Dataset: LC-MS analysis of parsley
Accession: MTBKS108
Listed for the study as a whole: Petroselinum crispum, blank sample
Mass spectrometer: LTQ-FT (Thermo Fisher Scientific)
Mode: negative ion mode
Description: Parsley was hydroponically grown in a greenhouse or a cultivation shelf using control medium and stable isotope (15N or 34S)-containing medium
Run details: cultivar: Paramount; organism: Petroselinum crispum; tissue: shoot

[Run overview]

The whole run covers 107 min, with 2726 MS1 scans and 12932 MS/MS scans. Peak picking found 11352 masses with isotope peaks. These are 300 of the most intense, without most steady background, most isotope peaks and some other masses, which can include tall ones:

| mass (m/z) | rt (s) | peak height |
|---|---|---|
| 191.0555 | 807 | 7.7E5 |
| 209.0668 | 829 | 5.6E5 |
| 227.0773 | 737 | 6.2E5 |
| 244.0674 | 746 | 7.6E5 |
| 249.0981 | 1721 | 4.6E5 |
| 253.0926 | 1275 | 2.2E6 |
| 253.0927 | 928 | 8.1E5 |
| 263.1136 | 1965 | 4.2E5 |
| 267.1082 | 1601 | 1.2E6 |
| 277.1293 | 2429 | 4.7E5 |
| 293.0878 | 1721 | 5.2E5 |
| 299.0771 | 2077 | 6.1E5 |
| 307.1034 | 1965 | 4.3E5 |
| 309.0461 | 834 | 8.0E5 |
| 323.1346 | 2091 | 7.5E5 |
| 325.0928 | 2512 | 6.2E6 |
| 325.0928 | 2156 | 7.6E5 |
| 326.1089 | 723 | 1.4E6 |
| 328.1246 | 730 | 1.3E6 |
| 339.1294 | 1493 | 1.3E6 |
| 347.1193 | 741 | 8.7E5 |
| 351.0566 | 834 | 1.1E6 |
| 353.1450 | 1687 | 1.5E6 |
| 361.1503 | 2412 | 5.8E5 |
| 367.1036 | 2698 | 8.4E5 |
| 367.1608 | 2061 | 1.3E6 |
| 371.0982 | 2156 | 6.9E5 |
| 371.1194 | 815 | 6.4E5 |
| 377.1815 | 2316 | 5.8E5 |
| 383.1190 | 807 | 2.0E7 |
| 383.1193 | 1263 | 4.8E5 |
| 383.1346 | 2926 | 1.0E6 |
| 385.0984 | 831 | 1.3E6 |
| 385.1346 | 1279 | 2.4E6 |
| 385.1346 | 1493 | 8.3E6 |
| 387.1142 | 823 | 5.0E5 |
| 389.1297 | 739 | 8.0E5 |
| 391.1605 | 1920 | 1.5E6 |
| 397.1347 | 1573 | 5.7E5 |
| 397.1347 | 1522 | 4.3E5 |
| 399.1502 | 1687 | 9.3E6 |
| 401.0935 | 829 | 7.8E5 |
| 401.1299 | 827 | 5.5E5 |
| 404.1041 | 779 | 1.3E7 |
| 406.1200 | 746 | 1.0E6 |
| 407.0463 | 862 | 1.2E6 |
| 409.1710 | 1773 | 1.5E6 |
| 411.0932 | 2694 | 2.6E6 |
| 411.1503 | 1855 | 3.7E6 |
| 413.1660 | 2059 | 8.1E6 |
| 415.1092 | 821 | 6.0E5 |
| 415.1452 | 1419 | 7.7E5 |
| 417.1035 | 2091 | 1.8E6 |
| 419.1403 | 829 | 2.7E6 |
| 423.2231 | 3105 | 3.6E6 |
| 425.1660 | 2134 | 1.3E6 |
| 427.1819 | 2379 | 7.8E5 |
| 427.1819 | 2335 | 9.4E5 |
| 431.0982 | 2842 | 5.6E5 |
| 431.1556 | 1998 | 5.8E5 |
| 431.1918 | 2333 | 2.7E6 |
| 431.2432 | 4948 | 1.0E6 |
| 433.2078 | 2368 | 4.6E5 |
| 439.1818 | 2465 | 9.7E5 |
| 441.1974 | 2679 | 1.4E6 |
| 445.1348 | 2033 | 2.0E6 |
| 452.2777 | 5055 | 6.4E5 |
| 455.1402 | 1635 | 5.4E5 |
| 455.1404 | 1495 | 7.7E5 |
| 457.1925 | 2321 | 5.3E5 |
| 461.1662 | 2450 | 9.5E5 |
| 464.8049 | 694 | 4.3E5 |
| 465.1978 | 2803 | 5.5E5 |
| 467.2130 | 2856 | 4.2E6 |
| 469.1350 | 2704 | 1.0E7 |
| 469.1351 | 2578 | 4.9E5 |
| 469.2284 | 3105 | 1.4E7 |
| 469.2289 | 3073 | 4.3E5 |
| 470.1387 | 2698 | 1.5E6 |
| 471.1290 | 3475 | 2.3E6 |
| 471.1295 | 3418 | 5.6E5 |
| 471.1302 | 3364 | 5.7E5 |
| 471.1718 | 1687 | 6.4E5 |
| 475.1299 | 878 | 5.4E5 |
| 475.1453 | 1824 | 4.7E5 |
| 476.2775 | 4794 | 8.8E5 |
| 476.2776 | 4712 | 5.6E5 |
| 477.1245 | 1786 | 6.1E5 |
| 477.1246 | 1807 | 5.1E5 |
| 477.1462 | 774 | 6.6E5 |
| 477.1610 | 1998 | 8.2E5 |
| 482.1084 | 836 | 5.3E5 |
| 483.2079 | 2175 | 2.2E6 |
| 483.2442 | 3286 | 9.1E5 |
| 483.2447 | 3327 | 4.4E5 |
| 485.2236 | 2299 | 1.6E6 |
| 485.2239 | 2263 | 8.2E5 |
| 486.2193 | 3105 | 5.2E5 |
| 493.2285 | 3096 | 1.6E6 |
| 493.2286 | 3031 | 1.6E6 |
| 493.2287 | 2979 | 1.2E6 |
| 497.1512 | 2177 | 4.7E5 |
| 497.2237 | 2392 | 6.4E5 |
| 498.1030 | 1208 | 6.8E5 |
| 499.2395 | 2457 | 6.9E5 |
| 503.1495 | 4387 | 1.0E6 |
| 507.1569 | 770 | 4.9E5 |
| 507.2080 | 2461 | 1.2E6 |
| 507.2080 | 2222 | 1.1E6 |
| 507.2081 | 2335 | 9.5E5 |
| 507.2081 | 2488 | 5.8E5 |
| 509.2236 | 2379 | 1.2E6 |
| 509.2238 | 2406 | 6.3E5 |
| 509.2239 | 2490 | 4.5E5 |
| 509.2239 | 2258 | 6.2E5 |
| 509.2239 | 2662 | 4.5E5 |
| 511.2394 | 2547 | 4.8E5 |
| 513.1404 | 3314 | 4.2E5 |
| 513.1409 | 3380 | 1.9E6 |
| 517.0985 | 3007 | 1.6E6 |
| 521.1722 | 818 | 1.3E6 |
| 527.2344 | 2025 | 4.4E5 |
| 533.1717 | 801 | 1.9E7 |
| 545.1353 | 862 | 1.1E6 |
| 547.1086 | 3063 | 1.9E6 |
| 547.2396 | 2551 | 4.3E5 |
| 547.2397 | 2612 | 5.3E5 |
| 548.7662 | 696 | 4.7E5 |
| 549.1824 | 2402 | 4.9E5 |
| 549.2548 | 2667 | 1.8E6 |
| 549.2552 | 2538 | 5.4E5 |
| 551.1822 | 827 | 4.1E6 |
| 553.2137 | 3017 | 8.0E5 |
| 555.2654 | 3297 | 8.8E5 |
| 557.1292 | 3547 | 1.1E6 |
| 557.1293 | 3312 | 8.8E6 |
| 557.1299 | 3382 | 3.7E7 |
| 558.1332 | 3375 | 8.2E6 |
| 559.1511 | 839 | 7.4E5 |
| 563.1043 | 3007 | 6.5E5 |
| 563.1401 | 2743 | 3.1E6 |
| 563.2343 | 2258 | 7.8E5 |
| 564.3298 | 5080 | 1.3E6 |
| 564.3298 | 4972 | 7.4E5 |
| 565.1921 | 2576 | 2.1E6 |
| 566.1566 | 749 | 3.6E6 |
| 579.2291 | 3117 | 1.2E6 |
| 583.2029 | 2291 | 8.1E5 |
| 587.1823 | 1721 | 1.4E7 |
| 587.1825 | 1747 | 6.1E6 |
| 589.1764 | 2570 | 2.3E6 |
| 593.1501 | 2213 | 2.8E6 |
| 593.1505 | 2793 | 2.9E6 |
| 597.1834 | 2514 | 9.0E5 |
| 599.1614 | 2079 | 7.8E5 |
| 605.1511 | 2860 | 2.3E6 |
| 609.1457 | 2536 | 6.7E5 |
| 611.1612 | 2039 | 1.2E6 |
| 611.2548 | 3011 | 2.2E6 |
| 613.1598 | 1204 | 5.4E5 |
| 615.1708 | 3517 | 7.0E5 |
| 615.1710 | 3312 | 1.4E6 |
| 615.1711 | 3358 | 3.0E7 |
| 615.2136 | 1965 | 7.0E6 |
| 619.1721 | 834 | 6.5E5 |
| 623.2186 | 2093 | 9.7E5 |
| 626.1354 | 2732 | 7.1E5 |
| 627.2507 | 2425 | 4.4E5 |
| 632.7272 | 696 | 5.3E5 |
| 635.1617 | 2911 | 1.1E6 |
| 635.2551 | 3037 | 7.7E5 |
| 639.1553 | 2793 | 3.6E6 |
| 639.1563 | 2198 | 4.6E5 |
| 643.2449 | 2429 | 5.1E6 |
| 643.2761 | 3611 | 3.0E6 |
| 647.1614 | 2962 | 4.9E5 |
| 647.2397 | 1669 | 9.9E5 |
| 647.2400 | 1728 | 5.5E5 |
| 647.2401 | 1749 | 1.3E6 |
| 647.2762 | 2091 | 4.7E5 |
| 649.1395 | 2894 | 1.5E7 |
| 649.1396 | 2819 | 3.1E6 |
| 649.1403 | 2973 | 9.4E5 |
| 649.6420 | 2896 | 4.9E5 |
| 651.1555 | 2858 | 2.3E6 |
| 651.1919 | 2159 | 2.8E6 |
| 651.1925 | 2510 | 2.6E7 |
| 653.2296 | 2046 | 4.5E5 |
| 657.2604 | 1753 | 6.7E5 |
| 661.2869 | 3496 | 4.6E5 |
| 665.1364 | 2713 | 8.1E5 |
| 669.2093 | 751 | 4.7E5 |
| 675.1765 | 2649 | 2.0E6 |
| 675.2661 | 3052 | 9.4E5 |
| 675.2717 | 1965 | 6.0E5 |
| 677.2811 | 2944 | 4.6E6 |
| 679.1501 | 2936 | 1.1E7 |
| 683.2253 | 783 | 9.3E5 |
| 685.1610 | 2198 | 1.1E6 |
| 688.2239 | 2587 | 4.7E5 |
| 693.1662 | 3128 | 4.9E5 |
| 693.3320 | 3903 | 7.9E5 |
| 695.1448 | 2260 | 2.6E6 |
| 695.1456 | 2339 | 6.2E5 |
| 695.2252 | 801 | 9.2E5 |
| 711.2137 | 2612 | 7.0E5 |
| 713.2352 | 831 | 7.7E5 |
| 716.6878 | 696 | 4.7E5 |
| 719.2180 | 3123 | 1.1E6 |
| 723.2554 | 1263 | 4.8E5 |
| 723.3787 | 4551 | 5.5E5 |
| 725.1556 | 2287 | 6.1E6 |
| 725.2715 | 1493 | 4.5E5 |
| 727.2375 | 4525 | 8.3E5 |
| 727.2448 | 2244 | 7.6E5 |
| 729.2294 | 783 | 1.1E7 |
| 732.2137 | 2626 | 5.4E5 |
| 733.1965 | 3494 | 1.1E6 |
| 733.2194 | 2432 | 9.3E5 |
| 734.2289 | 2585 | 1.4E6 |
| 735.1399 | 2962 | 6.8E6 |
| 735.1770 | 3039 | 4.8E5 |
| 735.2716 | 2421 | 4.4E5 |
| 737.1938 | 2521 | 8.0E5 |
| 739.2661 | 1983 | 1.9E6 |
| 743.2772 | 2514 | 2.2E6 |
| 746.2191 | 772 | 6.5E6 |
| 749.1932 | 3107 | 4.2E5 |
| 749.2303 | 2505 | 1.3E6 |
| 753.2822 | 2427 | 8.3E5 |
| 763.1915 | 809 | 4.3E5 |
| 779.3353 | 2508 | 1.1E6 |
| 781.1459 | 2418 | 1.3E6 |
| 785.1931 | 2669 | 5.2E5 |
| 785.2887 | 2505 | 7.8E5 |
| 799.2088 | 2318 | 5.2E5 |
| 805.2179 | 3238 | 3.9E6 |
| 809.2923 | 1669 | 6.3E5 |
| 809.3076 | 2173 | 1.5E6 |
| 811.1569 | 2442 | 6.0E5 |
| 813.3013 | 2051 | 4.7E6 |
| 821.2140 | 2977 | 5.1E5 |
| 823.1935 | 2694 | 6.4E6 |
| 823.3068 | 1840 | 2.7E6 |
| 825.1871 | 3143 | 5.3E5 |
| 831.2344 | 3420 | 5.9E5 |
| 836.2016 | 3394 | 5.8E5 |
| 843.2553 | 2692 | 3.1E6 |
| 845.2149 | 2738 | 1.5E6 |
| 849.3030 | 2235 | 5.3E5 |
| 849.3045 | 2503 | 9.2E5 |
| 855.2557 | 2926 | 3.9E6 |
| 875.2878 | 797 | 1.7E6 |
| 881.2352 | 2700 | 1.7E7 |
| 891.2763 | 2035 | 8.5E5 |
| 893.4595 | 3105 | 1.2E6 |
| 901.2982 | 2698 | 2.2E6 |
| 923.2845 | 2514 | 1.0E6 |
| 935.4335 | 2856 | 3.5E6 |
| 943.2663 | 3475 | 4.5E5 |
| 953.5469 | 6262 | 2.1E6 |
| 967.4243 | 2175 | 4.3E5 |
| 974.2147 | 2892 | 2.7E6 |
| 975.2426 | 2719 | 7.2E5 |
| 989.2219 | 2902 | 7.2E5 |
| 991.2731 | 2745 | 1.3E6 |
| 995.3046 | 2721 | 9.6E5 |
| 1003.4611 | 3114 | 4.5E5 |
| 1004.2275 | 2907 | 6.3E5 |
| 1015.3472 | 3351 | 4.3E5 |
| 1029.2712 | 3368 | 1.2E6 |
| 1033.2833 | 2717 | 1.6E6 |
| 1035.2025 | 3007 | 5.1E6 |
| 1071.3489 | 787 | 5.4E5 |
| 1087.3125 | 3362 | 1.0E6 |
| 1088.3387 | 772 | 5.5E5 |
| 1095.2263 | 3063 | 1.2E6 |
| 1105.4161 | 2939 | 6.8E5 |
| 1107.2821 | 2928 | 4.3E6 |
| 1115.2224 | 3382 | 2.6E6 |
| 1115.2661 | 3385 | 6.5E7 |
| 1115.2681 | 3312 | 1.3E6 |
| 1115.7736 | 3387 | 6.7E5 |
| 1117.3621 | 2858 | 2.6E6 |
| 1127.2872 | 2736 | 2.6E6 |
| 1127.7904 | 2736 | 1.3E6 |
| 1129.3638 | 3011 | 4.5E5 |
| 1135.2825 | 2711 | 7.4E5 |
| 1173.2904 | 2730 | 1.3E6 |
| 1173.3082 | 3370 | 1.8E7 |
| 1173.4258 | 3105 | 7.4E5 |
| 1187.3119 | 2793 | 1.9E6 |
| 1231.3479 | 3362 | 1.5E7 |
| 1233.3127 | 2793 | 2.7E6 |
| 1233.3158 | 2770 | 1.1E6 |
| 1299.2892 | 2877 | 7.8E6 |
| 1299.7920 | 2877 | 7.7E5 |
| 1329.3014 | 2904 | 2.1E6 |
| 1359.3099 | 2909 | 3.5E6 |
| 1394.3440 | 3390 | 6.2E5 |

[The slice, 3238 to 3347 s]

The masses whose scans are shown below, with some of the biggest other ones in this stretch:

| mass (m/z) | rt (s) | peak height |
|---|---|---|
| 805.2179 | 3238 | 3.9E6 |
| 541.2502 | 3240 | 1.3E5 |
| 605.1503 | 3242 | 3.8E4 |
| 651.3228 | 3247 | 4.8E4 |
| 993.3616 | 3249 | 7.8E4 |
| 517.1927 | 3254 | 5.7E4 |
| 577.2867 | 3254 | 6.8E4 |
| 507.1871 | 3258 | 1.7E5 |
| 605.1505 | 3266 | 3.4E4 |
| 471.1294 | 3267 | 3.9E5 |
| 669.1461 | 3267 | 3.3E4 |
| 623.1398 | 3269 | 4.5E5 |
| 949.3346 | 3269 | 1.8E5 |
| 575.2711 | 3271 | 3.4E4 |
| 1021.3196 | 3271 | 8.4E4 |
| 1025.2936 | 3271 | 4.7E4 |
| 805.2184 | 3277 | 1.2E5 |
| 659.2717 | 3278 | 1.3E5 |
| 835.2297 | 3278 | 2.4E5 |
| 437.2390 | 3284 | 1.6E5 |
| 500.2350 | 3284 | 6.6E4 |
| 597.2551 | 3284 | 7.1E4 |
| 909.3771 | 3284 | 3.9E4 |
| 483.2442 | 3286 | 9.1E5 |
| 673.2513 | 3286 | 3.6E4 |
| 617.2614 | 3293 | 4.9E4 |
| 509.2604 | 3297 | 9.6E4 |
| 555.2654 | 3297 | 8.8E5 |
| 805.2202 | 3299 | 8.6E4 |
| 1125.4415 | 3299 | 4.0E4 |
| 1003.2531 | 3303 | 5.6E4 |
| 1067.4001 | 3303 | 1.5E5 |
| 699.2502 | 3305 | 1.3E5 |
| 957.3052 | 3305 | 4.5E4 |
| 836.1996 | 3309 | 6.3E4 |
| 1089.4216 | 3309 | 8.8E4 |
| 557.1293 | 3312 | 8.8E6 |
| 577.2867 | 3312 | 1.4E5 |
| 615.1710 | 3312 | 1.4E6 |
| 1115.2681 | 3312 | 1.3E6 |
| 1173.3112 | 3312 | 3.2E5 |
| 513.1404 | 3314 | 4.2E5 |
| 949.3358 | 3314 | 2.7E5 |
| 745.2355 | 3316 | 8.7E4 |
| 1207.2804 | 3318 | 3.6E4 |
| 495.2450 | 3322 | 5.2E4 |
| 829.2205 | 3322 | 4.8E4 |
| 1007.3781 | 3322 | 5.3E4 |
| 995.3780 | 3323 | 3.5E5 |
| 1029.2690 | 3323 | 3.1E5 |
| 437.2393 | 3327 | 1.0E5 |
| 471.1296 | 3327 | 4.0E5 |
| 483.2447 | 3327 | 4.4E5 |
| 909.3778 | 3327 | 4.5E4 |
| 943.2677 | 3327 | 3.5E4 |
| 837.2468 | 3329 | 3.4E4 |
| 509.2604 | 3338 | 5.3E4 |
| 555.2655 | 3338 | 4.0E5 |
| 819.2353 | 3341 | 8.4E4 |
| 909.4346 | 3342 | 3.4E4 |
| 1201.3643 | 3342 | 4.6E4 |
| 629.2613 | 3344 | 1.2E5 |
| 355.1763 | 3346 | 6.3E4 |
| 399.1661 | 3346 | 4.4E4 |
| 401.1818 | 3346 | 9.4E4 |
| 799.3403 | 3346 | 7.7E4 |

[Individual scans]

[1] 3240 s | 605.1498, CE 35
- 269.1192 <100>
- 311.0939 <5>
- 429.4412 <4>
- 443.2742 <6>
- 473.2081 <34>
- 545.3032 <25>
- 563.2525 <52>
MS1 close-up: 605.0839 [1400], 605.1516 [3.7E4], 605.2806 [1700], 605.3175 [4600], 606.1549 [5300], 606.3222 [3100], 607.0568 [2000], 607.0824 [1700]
Ion formula C28H29O15-; adduct and structure open. This scan alone may not settle the call. Much of the strong signal is not assigned to this ion.

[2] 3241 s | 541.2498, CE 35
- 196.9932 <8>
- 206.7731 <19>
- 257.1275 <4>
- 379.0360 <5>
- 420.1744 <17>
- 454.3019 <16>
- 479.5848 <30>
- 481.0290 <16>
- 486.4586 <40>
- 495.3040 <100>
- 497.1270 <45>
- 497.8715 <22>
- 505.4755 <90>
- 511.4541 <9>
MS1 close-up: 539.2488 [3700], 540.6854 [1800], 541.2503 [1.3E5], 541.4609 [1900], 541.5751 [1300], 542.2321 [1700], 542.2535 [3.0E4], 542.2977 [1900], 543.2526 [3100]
Best ion formula, uncertain: C23H41O14-. Much of the strong signal is not assigned to this ion.

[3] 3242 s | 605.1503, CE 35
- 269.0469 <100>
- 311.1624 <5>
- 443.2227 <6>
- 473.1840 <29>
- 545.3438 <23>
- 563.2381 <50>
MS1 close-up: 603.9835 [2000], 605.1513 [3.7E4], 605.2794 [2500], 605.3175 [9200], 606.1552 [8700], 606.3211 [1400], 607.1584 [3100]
Ion formula C28H29O15-; adduct and structure open. This scan alone may not settle the call.

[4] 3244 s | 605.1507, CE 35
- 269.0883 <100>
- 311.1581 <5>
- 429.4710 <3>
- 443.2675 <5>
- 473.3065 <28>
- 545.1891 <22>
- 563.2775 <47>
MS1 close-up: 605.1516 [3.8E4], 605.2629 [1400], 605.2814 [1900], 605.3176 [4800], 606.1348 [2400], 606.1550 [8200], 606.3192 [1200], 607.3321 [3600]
Ion C28H29O15-, likely [M-H]- of C28H30O15; structure open. This scan alone may not settle the call.
Fragment ions: m/z 269.0883 C9H17O9-
Chance of each structure for C28H30O15 [M-H]-: 6''-Acetylapiin, CC(=O)OCC1OC(Oc2cc(O)c3c(=O)cc(-c4ccc(O)cc4)oc3c2)C(OC2OCC(O)(CO)C2O)C(O)C1O: 0.14 | other: 0.86

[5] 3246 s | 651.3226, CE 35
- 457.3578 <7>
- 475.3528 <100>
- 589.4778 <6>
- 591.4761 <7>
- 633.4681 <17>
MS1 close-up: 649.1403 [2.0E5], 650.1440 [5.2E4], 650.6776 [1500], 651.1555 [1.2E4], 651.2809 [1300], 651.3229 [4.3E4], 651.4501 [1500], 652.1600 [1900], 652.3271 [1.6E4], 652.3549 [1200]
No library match. Formula candidates: C38H46F3N2O2S-, score 0.24.

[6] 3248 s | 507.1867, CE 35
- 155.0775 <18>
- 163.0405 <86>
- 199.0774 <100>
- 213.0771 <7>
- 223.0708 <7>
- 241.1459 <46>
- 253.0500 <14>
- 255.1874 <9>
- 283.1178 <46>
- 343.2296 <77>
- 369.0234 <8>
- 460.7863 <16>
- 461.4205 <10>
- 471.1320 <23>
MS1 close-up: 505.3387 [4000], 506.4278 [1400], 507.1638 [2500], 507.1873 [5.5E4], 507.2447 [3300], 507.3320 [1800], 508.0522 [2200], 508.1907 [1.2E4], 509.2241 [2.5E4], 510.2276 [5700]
Best ion formula, uncertain: C25H31O11-.
Fragment ions: m/z 283.1178 C14H19O6- | m/z 253.0500 C15H9O4- | m/z 213.0771 C10H13O5- | m/z 199.0774 C13H11O2- | m/z 163.0405 C9H7O3-

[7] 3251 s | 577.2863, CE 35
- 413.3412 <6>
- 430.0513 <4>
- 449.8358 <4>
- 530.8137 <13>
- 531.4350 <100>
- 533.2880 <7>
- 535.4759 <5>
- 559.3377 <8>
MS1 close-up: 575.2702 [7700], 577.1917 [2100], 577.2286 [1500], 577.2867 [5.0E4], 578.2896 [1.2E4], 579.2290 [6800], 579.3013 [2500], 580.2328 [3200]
Best ion formula, uncertain: C27H45O13-. This scan alone may not settle the call. Much of the strong signal is not assigned to this ion.

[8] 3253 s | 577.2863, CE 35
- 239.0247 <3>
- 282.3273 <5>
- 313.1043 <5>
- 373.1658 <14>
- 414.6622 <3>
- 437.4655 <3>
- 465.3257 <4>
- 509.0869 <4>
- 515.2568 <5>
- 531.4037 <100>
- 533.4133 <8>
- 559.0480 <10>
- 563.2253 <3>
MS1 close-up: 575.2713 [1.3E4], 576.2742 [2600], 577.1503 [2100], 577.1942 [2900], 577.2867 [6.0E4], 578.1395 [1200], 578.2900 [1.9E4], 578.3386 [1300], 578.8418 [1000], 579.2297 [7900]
Best ion formula, uncertain: C27H45O13-. This scan alone may not settle the call. Much of the strong signal is not assigned to this ion.

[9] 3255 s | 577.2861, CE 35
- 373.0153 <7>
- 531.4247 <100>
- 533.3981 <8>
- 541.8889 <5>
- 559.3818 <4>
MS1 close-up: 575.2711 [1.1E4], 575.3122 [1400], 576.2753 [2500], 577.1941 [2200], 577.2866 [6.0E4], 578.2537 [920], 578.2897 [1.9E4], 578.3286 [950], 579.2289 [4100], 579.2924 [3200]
Best ion formula, uncertain: C27H45O13-. This scan alone may not settle the call. Much of the strong signal is not assigned to this ion.

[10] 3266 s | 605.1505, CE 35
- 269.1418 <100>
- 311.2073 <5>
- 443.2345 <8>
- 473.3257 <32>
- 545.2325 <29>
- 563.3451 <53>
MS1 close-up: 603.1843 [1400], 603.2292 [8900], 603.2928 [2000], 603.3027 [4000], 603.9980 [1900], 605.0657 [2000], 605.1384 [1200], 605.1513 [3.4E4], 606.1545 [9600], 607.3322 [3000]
Ion formula C28H29O15-; adduct and structure open. This scan alone may not settle the call. Much of the strong signal is not assigned to this ion.

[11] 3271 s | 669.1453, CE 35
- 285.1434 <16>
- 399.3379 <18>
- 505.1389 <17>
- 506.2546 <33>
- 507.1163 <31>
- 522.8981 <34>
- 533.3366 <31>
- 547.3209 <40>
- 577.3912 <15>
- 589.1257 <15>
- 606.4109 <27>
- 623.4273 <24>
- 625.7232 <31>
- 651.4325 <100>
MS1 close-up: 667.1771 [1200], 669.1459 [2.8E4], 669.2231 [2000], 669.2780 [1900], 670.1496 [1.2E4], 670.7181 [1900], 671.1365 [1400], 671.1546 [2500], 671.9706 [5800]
Best ion formula, uncertain: C32H29O16-. Much of the strong signal is not assigned to this ion.

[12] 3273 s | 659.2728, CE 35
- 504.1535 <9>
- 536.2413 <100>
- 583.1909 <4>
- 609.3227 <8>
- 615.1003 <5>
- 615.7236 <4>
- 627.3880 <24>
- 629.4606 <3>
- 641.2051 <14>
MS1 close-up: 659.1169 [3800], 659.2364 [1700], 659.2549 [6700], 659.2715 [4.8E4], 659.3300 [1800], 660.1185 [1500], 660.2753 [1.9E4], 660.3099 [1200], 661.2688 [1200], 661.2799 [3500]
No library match. Formula candidates: C35H39N4O9-, score 0.24.

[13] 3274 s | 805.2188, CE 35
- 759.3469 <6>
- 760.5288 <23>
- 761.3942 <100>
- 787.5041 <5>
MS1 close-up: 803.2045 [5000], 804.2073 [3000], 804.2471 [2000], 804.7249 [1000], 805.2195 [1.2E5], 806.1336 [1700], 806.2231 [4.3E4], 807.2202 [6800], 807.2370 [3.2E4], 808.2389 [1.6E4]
Best ion formula, uncertain: C37H41O20-. This scan alone may not settle the call. Much of the strong signal is not assigned to this ion.

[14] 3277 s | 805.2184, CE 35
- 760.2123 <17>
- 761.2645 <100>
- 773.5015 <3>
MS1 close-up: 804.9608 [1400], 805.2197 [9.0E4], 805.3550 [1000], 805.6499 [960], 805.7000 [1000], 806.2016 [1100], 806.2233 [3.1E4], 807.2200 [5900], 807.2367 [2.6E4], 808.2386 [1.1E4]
Best ion formula, uncertain: C37H41O20-. This scan alone may not settle the call. Much of the strong signal is not assigned to this ion.

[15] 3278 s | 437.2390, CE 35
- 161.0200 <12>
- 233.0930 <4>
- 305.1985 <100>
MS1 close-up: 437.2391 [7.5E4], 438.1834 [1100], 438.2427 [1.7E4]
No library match. Formula candidates: C21H33N4O6-, score 0.11.

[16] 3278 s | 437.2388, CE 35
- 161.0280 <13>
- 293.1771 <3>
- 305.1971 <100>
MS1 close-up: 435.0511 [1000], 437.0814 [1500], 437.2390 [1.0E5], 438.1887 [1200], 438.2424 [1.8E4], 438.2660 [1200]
Best ion formula, uncertain: C20H37O10-.
Fragment ions: m/z 305.1971 C15H29O6-

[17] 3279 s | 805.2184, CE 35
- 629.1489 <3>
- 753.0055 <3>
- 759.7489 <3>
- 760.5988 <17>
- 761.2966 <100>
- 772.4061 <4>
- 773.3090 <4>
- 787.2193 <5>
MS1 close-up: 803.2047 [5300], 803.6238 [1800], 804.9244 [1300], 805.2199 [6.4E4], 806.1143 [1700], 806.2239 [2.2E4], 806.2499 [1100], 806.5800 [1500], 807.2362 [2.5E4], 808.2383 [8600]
Best ion formula, uncertain: C37H41O20-. This scan alone may not settle the call. Much of the strong signal is not assigned to this ion.

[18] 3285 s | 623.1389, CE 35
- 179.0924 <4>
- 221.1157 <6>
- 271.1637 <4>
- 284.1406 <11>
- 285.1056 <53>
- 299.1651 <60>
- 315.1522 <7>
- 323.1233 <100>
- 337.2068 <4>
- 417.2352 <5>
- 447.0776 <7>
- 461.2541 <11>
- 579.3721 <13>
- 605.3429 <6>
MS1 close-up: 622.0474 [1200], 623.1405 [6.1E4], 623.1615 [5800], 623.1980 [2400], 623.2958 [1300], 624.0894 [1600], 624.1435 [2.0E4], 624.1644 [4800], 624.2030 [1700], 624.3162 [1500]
Ion formula C31H27O14-; adduct and structure open. This scan alone may not settle the call. Much of the strong signal is not assigned to this ion.

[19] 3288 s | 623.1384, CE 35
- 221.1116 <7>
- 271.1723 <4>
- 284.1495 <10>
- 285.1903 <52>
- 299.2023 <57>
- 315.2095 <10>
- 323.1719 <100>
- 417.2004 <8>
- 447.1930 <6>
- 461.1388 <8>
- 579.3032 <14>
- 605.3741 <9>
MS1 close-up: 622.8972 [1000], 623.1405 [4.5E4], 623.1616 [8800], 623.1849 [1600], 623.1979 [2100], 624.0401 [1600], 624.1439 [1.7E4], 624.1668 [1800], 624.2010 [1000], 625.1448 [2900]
Ion formula C31H27O14-; adduct and structure open. This scan alone may not settle the call.

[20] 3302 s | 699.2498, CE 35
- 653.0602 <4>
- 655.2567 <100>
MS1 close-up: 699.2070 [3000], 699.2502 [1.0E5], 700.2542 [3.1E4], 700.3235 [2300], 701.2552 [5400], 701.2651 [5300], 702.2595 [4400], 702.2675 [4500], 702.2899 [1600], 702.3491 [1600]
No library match. Formula candidates: C25H48O20P-, score 0.24.

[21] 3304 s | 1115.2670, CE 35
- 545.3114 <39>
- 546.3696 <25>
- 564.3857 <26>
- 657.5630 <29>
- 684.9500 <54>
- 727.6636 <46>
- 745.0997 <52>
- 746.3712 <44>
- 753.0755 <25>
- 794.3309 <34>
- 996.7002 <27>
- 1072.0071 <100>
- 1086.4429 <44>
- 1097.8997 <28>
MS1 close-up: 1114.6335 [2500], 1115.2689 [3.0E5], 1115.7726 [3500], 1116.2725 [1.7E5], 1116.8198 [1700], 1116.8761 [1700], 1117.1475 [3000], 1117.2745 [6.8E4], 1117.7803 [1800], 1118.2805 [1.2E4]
Best ion formula, uncertain: C54H51O26-. Much of the strong signal is not assigned to this ion.

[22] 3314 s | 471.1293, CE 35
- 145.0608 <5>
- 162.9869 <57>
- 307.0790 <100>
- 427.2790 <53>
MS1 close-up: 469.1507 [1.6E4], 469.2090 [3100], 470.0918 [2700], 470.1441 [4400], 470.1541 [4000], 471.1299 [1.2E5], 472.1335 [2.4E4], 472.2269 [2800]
Ion formula C24H23O10-; adduct and structure open. This scan alone may not settle the call.

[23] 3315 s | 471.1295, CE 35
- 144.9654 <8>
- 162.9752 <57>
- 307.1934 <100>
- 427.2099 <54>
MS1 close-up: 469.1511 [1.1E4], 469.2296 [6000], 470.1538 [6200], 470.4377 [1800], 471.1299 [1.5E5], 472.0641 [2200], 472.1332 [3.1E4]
Ion formula C24H23O10-; adduct and structure open. This scan alone may not settle the call. Much of the strong signal is not assigned to this ion.

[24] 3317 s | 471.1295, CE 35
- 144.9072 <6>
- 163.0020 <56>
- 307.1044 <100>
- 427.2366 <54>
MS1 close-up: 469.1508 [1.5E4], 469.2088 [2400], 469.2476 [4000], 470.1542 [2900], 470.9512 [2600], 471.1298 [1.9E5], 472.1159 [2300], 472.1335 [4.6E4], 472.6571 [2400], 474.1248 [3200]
Ion formula C24H23O10-; adduct and structure open. This scan alone may not settle the call. Much of the strong signal is not assigned to this ion.

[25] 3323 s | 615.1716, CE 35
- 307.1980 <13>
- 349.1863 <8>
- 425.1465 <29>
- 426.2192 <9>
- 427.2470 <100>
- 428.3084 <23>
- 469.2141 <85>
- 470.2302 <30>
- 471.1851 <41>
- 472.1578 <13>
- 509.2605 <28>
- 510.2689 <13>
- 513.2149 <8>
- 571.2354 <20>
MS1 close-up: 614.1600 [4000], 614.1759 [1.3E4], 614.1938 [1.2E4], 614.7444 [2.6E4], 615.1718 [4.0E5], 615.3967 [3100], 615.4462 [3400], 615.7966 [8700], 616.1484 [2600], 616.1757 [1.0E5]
Ion formula C30H31O14-; adduct and structure open. This scan alone may not settle the call. Much of the strong signal is not assigned to this ion.

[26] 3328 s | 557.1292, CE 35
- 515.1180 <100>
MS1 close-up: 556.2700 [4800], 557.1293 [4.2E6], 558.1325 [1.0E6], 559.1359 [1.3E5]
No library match. Formula candidates: C27H25O13-, score 0.76. If right, neutral C27H26O13, [M-H]-. Mass differences fit C2H2O to 515.1180.

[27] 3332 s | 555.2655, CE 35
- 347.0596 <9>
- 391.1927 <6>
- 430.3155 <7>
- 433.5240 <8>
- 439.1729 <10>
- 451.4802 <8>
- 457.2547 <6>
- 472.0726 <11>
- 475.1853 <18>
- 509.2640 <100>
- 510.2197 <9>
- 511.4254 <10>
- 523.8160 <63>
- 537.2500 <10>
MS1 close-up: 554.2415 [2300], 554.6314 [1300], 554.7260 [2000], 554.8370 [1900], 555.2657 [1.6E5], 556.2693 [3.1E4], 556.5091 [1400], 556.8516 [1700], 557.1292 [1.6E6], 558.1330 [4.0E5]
Best ion formula, uncertain: C24H43O14-.

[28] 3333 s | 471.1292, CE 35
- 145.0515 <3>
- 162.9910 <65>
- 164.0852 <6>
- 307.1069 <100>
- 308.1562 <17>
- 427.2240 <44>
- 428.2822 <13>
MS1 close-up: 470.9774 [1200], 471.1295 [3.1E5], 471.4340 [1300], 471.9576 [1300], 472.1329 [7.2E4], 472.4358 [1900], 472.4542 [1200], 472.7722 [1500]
Ion formula C24H23O10-; adduct and structure open. This scan alone may not settle the call. Much of the strong signal is not assigned to this ion.

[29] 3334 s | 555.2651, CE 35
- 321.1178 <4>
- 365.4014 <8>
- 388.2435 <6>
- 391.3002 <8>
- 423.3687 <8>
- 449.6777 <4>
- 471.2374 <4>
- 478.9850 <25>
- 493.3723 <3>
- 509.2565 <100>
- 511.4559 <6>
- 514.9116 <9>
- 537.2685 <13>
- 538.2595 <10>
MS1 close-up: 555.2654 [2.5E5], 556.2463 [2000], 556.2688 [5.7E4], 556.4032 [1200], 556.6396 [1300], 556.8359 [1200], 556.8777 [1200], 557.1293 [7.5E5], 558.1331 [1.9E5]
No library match. Formula candidates: C28H43O9S-, score 0.10.

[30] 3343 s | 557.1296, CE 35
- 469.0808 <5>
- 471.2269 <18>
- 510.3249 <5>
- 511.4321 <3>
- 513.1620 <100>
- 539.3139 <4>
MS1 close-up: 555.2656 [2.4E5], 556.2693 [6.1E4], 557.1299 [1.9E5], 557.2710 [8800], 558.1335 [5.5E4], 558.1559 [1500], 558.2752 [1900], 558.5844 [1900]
Best ion formula, uncertain: C27H25O13-. This scan alone may not settle the call. Much of the strong signal is not assigned to this ion.

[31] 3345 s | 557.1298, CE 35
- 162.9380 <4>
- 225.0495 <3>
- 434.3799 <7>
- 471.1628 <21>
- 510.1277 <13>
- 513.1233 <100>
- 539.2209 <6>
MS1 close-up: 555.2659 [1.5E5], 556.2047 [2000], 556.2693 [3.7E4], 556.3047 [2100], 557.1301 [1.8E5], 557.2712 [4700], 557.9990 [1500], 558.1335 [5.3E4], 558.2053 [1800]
Best ion formula, uncertain: C27H25O13-. This scan alone may not settle the call. Much of the strong signal is not assigned to this ion.

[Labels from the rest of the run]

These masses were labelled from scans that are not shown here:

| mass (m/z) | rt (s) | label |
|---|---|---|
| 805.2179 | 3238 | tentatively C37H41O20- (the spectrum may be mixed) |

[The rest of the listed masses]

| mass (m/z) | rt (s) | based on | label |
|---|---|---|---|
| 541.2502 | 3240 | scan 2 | tentatively C23H41O14- (the spectrum may be mixed) |
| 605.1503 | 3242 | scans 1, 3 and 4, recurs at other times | probably C28H30O15 [M-H]- (perhaps background, or a peak's tail) |
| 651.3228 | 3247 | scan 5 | unassigned |
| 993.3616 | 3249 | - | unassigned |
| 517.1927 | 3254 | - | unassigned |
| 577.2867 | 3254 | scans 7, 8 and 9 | tentatively C27H45O13- (the spectrum may be mixed) |
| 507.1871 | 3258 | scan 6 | tentatively C25H31O11- |
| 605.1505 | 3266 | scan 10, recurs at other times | probably C28H29O15- (the spectrum may be mixed) (perhaps background, or a peak's tail) |
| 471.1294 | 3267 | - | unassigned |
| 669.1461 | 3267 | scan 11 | tentatively C32H29O16- (the spectrum may be mixed) |
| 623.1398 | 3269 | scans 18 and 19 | probably C31H27O14- (the spectrum may be mixed) |
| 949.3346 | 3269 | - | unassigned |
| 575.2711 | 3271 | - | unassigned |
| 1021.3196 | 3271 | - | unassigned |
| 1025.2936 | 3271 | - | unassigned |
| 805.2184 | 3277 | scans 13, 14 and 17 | tentatively C37H41O20- (the spectrum may be mixed) |
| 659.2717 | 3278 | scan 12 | unassigned |
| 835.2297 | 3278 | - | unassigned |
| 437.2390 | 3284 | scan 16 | tentatively C20H37O10-, which with 483.2442 and 500.2350 fits [M-H]- of C20H38O10 |
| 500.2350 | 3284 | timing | probably [M+NO3]- of the molecule that gives 437.2390 (tentatively C20H38O10) |
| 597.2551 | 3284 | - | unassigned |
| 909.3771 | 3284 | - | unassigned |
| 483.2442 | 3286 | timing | probably [M+HCOO]- of the molecule that gives 437.2390 (tentatively C20H38O10) |
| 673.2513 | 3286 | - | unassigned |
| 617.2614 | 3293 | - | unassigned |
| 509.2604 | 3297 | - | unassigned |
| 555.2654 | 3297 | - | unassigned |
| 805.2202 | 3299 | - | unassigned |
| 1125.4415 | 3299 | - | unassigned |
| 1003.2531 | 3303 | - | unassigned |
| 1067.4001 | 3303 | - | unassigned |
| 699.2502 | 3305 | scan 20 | unassigned |
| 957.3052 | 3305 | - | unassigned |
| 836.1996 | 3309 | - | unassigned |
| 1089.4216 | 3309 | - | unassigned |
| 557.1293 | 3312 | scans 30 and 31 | tentatively C27H25O13- (the spectrum may be mixed) |
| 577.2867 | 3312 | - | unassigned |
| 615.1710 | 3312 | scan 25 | probably C30H31O14- (the spectrum may be mixed) |
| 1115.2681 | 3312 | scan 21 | tentatively C54H51O26- (the spectrum may be mixed) |
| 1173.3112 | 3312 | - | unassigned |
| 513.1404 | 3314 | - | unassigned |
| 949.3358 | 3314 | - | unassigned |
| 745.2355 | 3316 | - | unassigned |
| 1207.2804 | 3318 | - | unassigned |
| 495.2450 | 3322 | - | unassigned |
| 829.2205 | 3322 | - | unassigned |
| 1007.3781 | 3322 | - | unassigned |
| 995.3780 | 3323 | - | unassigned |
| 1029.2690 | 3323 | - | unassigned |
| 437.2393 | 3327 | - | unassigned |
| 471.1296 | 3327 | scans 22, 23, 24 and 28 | probably C24H23O10- |
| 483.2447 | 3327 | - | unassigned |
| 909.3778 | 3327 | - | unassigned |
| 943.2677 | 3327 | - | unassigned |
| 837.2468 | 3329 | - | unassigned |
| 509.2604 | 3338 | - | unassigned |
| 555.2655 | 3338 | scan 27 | tentatively C24H43O14- |
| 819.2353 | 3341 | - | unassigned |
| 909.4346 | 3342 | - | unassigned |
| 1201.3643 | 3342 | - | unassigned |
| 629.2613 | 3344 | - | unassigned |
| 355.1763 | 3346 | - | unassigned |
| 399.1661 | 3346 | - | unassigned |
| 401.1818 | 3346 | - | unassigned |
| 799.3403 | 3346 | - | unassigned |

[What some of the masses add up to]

- At 3284 s, 3 masses probably come from one molecule, C20H38O10: 437.2390 [M-H]-, 483.2442 [M+HCOO]- and 500.2350 [M+NO3]-.